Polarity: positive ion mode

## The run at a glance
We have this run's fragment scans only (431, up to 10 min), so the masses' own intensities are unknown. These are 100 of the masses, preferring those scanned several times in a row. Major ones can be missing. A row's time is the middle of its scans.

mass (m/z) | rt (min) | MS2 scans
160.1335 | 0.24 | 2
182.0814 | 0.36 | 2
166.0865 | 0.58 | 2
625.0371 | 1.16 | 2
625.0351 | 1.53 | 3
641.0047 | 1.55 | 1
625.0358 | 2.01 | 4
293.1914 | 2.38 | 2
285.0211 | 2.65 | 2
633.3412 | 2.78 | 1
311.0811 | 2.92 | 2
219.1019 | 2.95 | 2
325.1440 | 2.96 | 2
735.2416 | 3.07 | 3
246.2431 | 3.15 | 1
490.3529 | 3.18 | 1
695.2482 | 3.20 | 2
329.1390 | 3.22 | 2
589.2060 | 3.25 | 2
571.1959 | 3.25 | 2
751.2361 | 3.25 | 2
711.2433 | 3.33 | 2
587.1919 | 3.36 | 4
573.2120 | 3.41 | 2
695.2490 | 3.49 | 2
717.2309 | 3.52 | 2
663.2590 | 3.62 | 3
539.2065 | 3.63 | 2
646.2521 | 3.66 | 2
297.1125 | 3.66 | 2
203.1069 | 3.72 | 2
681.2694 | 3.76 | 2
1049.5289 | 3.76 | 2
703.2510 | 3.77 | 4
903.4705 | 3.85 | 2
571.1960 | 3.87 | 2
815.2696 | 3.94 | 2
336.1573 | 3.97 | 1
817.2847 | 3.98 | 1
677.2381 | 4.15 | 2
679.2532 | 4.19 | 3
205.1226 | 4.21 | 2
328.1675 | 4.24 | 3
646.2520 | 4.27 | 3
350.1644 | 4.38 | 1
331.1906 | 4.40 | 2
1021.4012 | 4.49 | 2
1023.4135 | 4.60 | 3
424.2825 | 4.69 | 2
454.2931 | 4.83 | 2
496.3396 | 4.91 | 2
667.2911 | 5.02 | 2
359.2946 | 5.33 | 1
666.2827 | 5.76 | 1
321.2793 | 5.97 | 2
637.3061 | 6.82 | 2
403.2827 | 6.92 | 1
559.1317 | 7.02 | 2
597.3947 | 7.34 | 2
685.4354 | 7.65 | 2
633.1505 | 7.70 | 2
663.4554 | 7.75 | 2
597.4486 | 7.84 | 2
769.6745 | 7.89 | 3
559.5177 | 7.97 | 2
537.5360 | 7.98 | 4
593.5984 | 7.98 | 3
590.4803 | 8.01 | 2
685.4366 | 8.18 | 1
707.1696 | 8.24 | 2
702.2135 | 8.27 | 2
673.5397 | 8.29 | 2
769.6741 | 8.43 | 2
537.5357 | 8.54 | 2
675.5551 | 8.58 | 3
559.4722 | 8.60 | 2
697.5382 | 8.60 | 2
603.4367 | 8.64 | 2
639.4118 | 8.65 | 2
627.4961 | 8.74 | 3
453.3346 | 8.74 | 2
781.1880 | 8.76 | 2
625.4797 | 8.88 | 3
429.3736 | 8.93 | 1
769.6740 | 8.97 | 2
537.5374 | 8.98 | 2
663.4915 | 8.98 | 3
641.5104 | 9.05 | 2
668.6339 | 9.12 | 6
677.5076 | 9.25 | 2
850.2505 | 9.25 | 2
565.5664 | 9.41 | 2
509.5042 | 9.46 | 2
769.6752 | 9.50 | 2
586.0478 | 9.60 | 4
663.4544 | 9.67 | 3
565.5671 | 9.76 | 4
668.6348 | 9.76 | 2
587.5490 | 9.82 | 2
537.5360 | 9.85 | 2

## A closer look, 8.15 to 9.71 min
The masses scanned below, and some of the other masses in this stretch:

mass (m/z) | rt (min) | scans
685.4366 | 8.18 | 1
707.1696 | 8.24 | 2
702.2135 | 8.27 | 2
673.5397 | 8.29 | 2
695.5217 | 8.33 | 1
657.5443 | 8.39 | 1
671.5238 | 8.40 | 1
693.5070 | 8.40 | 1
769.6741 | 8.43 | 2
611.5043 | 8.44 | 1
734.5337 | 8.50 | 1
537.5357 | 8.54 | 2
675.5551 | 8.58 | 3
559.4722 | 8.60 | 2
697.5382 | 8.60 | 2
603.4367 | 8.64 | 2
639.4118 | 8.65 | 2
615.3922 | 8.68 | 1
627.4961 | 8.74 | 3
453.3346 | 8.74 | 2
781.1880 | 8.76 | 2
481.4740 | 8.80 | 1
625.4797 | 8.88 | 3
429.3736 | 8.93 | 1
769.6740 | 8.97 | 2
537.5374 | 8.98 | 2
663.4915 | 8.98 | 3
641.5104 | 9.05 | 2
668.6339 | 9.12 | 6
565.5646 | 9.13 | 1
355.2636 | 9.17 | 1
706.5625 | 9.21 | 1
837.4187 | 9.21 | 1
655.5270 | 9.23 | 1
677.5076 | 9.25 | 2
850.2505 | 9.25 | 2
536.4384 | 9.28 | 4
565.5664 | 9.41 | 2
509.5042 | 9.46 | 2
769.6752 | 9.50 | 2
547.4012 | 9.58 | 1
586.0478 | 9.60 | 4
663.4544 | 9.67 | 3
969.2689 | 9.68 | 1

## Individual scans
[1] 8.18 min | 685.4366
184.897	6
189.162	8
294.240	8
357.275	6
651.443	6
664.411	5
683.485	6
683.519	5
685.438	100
Best ion formula, uncertain: C42H63NaO4P+. This ion alone may not settle the call.

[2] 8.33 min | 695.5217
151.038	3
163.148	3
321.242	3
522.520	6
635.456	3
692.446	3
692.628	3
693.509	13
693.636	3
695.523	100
Best ion formula, uncertain: C42H72NaO6+. A better scan would help confirm this.

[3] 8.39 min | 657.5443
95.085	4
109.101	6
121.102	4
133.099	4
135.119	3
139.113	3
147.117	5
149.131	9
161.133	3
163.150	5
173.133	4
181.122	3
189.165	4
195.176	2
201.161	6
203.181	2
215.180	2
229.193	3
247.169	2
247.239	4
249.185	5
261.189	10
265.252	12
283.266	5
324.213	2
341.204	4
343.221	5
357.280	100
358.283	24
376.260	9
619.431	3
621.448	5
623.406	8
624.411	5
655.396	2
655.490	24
Ion C42H73O5+, likely [M+H]+ of C42H72O5; structure open. A better scan would help confirm this. (p = 0.78).
Candidates for C42H72O5 [M+H]+, with the chance of each:
CCCCCCCCC=CCCCCCCCC(=O)OC1CCC2(C)C(CCC3C2CC(O)C2(C)C(C(C)CCC(=O)O)CCC32)C1 (0.29)
CCCCCCCCC=CCCCCCCCC(=O)OC1CCC2(C)C(C1)CC(O)C1C2CCC2(C)C(C(C)CCC(=O)O)CCC12 (in silico) (0.07)
CCCCCCCCC=CCCCCCCCC(=O)OC1CC2CC(O)CCC2(C)C2CCC3(C)C(C(C)CCC(=O)O)CCC3C12 (0.05)
other (0.59)
Peak assignments:
357.280 = C24H37O2+
265.252 = C18H33O+
249.185 = C16H25O2+
173.133 = C13H17+
147.117 = C11H15+
121.102 = C9H13+
109.101 = C8H13+
95.085 = C7H11+

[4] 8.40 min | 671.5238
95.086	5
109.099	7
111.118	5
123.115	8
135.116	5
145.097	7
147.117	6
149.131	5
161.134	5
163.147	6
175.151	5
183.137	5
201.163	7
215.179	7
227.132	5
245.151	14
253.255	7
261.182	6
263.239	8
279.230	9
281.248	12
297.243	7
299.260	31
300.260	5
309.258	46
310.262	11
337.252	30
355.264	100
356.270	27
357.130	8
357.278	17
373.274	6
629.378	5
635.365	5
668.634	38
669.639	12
Best ion formula, uncertain: C42H71O6+. A better scan would help confirm this. (p = 0.78).
Peak assignments:
373.274 = C24H37O3+
355.264 = C24H35O2+
337.252 = C24H33O+
309.258 = C23H33+
297.243 = C18H33O3+
281.248 = C18H33O2+
215.179 = C16H23+
201.163 = C15H21+
147.117 = C11H15+
135.116 = C10H15+
111.118 = C8H15+
95.086 = C7H11+

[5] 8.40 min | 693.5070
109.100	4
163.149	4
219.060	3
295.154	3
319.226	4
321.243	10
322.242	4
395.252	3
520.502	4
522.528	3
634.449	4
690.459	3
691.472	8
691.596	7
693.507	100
Composition C42H70NaO6+; not identified further. This ion alone may not settle the call.

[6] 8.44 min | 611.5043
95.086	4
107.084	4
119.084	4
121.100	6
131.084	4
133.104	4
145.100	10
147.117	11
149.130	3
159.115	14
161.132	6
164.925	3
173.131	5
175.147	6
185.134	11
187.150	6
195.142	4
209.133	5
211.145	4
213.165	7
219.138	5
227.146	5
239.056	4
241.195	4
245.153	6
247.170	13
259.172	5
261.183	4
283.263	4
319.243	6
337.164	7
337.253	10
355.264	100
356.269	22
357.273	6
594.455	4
Composition C40H67O4+; not identified further. (p = 0.98). Likely class: Steroids and steroid derivatives.
Peak assignments:
355.264 = C24H35O2+
337.253 = C24H33O+
319.243 = C24H31+
283.263 = C18H35O2+
247.170 = C16H23O2+
245.153 = C16H21O2+
219.138 = C14H19O2+
209.133 = C16H17+
175.147 = C13H19+
161.132 = C12H17+
147.117 = C11H15+

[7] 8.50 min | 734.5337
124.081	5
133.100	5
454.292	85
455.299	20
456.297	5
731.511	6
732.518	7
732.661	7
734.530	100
[M+Na]+ of C44H73NO6; a weak lead is CCCCCC=CCC=CCCCCCCCC(=O)OC1CCC2(C)C(CCC3C2CC(O)C2(C)C(C(C)CCC(=O)NCC(=O)O)CCC32)C1 or something close to it. (p = 0.68). Likely class: Steroids and steroid derivatives.
Peak assignments:
734.530 = precursor
454.292 = C26H41NNaO4+

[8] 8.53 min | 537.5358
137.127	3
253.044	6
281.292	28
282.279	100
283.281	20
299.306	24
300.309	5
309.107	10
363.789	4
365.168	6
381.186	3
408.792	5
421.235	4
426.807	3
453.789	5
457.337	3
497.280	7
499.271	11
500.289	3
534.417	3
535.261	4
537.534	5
[M+H]+ of C34H68N2O2; a weak lead is N-[2-(hexadecanoylamino)ethyl]hexadecanamide, CCCCCCCCCCCCCCCC(=O)NCCNC(=O)CCCCCCCCCCCCCCC or something close to it. (p = 0.60). Likely class: Fatty Acyls. A better scan would help confirm this.
Peak assignments:
537.534 = precursor
299.306 = C18H39N2O+
282.279 = C18H36NO+

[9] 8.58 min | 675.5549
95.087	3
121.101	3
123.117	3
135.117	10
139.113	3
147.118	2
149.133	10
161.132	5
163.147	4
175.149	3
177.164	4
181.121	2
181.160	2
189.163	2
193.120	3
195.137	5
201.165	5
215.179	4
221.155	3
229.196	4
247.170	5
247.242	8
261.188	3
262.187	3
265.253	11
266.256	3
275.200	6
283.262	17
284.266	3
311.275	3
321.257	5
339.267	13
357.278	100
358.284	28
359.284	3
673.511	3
Composition C42H75O6+; not identified further.

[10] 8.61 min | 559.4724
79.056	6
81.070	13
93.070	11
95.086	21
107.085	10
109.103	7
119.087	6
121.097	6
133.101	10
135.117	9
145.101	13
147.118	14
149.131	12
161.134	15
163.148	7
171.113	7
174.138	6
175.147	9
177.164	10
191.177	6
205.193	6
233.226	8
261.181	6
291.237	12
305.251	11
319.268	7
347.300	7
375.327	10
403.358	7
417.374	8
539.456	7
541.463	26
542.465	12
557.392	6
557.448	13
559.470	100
Composition C36H63O4+; not identified further.

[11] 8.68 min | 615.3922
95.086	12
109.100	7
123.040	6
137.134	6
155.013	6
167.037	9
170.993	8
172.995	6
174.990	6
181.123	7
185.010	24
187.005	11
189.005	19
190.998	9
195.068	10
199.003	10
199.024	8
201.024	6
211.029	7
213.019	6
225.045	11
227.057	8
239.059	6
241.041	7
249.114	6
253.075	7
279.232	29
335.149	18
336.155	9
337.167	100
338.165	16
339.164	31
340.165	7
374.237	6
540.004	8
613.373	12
Fragments with one fitting formula: 95.086 C7H11+.

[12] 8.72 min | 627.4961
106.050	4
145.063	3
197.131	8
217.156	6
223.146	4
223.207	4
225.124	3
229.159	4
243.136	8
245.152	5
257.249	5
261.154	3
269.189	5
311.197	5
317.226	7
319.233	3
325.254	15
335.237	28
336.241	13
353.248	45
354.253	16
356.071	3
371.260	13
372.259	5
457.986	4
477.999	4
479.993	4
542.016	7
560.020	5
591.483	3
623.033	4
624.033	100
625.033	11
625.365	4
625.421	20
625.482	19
Composition C35H67N2O7+; not identified further. A better scan would help confirm this. Much of the strong signal is not assigned to this ion.

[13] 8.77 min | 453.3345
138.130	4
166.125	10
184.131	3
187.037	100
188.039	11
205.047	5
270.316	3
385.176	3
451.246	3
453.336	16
Best ion formula, uncertain: C28H46NaO3+. This ion alone may not settle the call. (p = 0.70).
Peak assignments:
453.336 = precursor
187.037 = C9H8NaO3+

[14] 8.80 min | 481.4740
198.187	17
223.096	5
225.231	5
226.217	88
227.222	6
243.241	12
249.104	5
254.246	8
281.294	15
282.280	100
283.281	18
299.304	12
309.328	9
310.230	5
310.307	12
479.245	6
Tentative formulas, best first: C30H61N2O2+, score 0.20.

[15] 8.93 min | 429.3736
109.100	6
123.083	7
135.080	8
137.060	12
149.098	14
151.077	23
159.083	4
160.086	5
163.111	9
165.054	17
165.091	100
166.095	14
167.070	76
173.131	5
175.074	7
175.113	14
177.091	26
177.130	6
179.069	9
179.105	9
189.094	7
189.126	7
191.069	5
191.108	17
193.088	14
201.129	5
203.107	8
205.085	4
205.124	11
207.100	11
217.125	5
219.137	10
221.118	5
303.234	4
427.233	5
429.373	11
Composition C29H49O2+; not identified further. A better scan would help confirm this.

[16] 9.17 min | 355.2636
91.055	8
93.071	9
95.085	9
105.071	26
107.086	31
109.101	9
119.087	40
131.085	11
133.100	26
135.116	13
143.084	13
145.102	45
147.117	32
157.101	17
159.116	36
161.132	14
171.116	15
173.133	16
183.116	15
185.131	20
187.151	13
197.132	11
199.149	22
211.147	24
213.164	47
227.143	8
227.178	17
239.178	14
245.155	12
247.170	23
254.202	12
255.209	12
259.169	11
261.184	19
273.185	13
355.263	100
Ion C24H35O2+, likely [M+H-2H2O]+ of C24H38O4; structure open. (p = 0.82). Likely class: Steroids and steroid derivatives.
Candidates for C24H38O4 [M+H-2H2O]+, with the chance of each:
CC(CCC(=O)O)C1CCC2C3C(O)CC4CCC=CC4(C)C3CC(O)C12C (0.17)
Apocholic acid, CC(CCC(=O)O)C1CCC2=C3CCC4CC(O)CCC4(C)C3CC(O)C21C (0.11)
other (0.72)
Peak assignments:
355.263 = precursor
273.185 = C18H25O2+ (loss of C6H10)
259.169 = C17H23O2+ (loss of C7H12)
254.202 = C19H26+•
247.170 = C16H23O2+ (loss of C8H12)
245.155 = C16H21O2+ (loss of C8H14)
227.143 = C16H19O+ (loss of C8H16O)
213.164 = C16H21+ (loss of C8H14O2)
199.149 = C15H19+ (loss of C9H16O2)
197.132 = C15H17+ (loss of C9H18O2)
173.133 = C13H17+ (loss of C11H18O2)
171.116 = C13H15+ (loss of C11H20O2)
161.132 = C12H17+ (loss of C12H18O2)
159.116 = C12H15+ (loss of C12H20O2)
157.101 = C12H13+ (loss of C12H22O2)
147.117 = C11H15+
145.102 = C11H13+
135.116 = C10H15+
131.085 = C10H11+
119.087 = C9H11+
109.101 = C8H13+
107.086 = C8H11+
105.071 = C8H9+
95.085 = C7H11+
91.055 = C7H7+

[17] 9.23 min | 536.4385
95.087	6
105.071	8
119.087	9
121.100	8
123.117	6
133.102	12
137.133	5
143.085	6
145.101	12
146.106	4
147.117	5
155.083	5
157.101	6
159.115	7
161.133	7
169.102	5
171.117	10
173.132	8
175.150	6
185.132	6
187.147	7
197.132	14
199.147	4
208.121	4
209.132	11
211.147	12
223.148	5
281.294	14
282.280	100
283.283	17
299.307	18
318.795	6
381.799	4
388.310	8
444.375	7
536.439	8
Fragments with one fitting formula: 173.132 C13H17+, 171.117 C13H15+, 161.133 C12H17+, 157.101 C12H13+, 147.117 C11H15+, 143.085 C11H11+, 123.117 C9H15+.

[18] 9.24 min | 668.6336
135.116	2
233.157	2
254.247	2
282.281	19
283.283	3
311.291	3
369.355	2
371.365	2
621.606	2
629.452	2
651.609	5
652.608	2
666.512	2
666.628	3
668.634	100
Best ion formula, uncertain: C45H82NO2+. A better scan would help confirm this. (p = 0.82).
Peak assignments:
651.609 = C45H79O2+ (loss of NH3)
282.281 = C18H36NO+

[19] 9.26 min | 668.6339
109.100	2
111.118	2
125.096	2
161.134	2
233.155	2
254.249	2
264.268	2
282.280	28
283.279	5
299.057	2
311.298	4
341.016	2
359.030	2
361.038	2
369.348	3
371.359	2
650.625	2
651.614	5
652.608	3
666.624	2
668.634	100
Best ion formula, uncertain: C45H82NO2+. A better scan would help confirm this. (p = 0.83).
Peak assignments:
668.634 = precursor
650.625 = C45H80NO+ (loss of H2O)
282.280 = C18H36NO+
254.249 = C16H32NO+
161.134 = C12H17+
125.096 = C8H13O+
111.118 = C8H15+

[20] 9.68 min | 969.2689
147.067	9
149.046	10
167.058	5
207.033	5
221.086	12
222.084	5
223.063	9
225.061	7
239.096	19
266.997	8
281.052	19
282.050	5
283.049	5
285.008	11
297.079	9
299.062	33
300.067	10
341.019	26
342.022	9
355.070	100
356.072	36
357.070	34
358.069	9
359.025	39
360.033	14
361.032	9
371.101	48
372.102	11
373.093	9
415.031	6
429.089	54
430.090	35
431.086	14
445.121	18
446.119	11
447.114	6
Fragments with one fitting formula: 149.046 C6H5N4O+, 147.067 C7H7N4+.

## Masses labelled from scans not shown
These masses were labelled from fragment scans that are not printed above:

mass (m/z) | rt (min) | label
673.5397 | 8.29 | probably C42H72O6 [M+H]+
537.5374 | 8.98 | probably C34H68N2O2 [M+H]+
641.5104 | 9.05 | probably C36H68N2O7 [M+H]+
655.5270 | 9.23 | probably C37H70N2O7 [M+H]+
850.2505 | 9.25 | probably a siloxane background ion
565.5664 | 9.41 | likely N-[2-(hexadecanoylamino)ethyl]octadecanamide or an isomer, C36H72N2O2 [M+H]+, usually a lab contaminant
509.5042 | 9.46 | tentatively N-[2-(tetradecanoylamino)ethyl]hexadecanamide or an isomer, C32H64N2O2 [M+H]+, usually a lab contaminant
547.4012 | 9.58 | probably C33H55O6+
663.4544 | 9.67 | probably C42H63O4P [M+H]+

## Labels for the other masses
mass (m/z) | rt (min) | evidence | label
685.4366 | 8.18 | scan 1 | tentatively C42H63NaO4P+
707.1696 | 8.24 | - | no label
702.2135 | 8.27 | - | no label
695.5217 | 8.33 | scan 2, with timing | probably [M+Na]+ of the molecule that gives 673.5397 (C42H72O6)
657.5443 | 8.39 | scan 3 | probably C42H72O5 [M+H]+
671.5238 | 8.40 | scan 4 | tentatively C42H71O6+
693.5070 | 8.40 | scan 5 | probably C42H70NaO6+
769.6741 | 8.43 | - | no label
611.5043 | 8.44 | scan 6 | C40H67O4+
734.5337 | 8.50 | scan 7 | tentatively CCCCCC=CCC=CCCCCCCCC(=O)OC1CCC2(C)C(CCC3C2CC(O)C2(C)C(C(C)CCC(=O)NCC(=O)O)CCC32)C1 or an isomer, C44H73NO6 [M+Na]+
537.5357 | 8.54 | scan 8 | tentatively N-[2-(hexadecanoylamino)ethyl]hexadecanamide or an isomer, C34H68N2O2 [M+H]+, usually a lab contaminant
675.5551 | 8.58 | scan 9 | probably C42H75O6+
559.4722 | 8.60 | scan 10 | probably C36H63O4+
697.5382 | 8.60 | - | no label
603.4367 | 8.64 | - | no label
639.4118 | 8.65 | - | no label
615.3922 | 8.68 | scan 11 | no label
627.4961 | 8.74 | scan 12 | probably C35H67N2O7+ (the spectrum may be mixed)
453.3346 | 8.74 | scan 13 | tentatively C28H46NaO3+
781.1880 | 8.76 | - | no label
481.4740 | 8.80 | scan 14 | no label
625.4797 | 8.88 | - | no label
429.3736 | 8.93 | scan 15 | probably C29H49O2+
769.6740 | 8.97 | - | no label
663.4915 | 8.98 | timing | probably [M+Na]+ of the molecule that gives 641.5104 (C36H68N2O7)
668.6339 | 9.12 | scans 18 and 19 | tentatively C45H82NO2+
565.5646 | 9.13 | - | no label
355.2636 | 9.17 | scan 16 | probably C24H38O4 [M+H-2H2O]+
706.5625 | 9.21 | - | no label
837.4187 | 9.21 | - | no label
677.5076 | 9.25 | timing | probably [M+Na]+ of the molecule that gives 655.5270 (C37H70N2O7)
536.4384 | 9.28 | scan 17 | no label
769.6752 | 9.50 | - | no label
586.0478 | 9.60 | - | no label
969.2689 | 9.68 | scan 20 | no label

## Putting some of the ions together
- At 8.29 min, 2 masses probably come from one molecule, C42H72O6: 673.5397 [M+H]+ and 695.5217 [M+Na]+.
- At 9.05 min, 2 masses probably come from one molecule, C36H68N2O7: 641.5104 [M+H]+ and 663.4915 [M+Na]+.
- At 9.23 min, 2 masses probably come from one molecule, C37H70N2O7: 655.5270 [M+H]+ and 677.5076 [M+Na]+.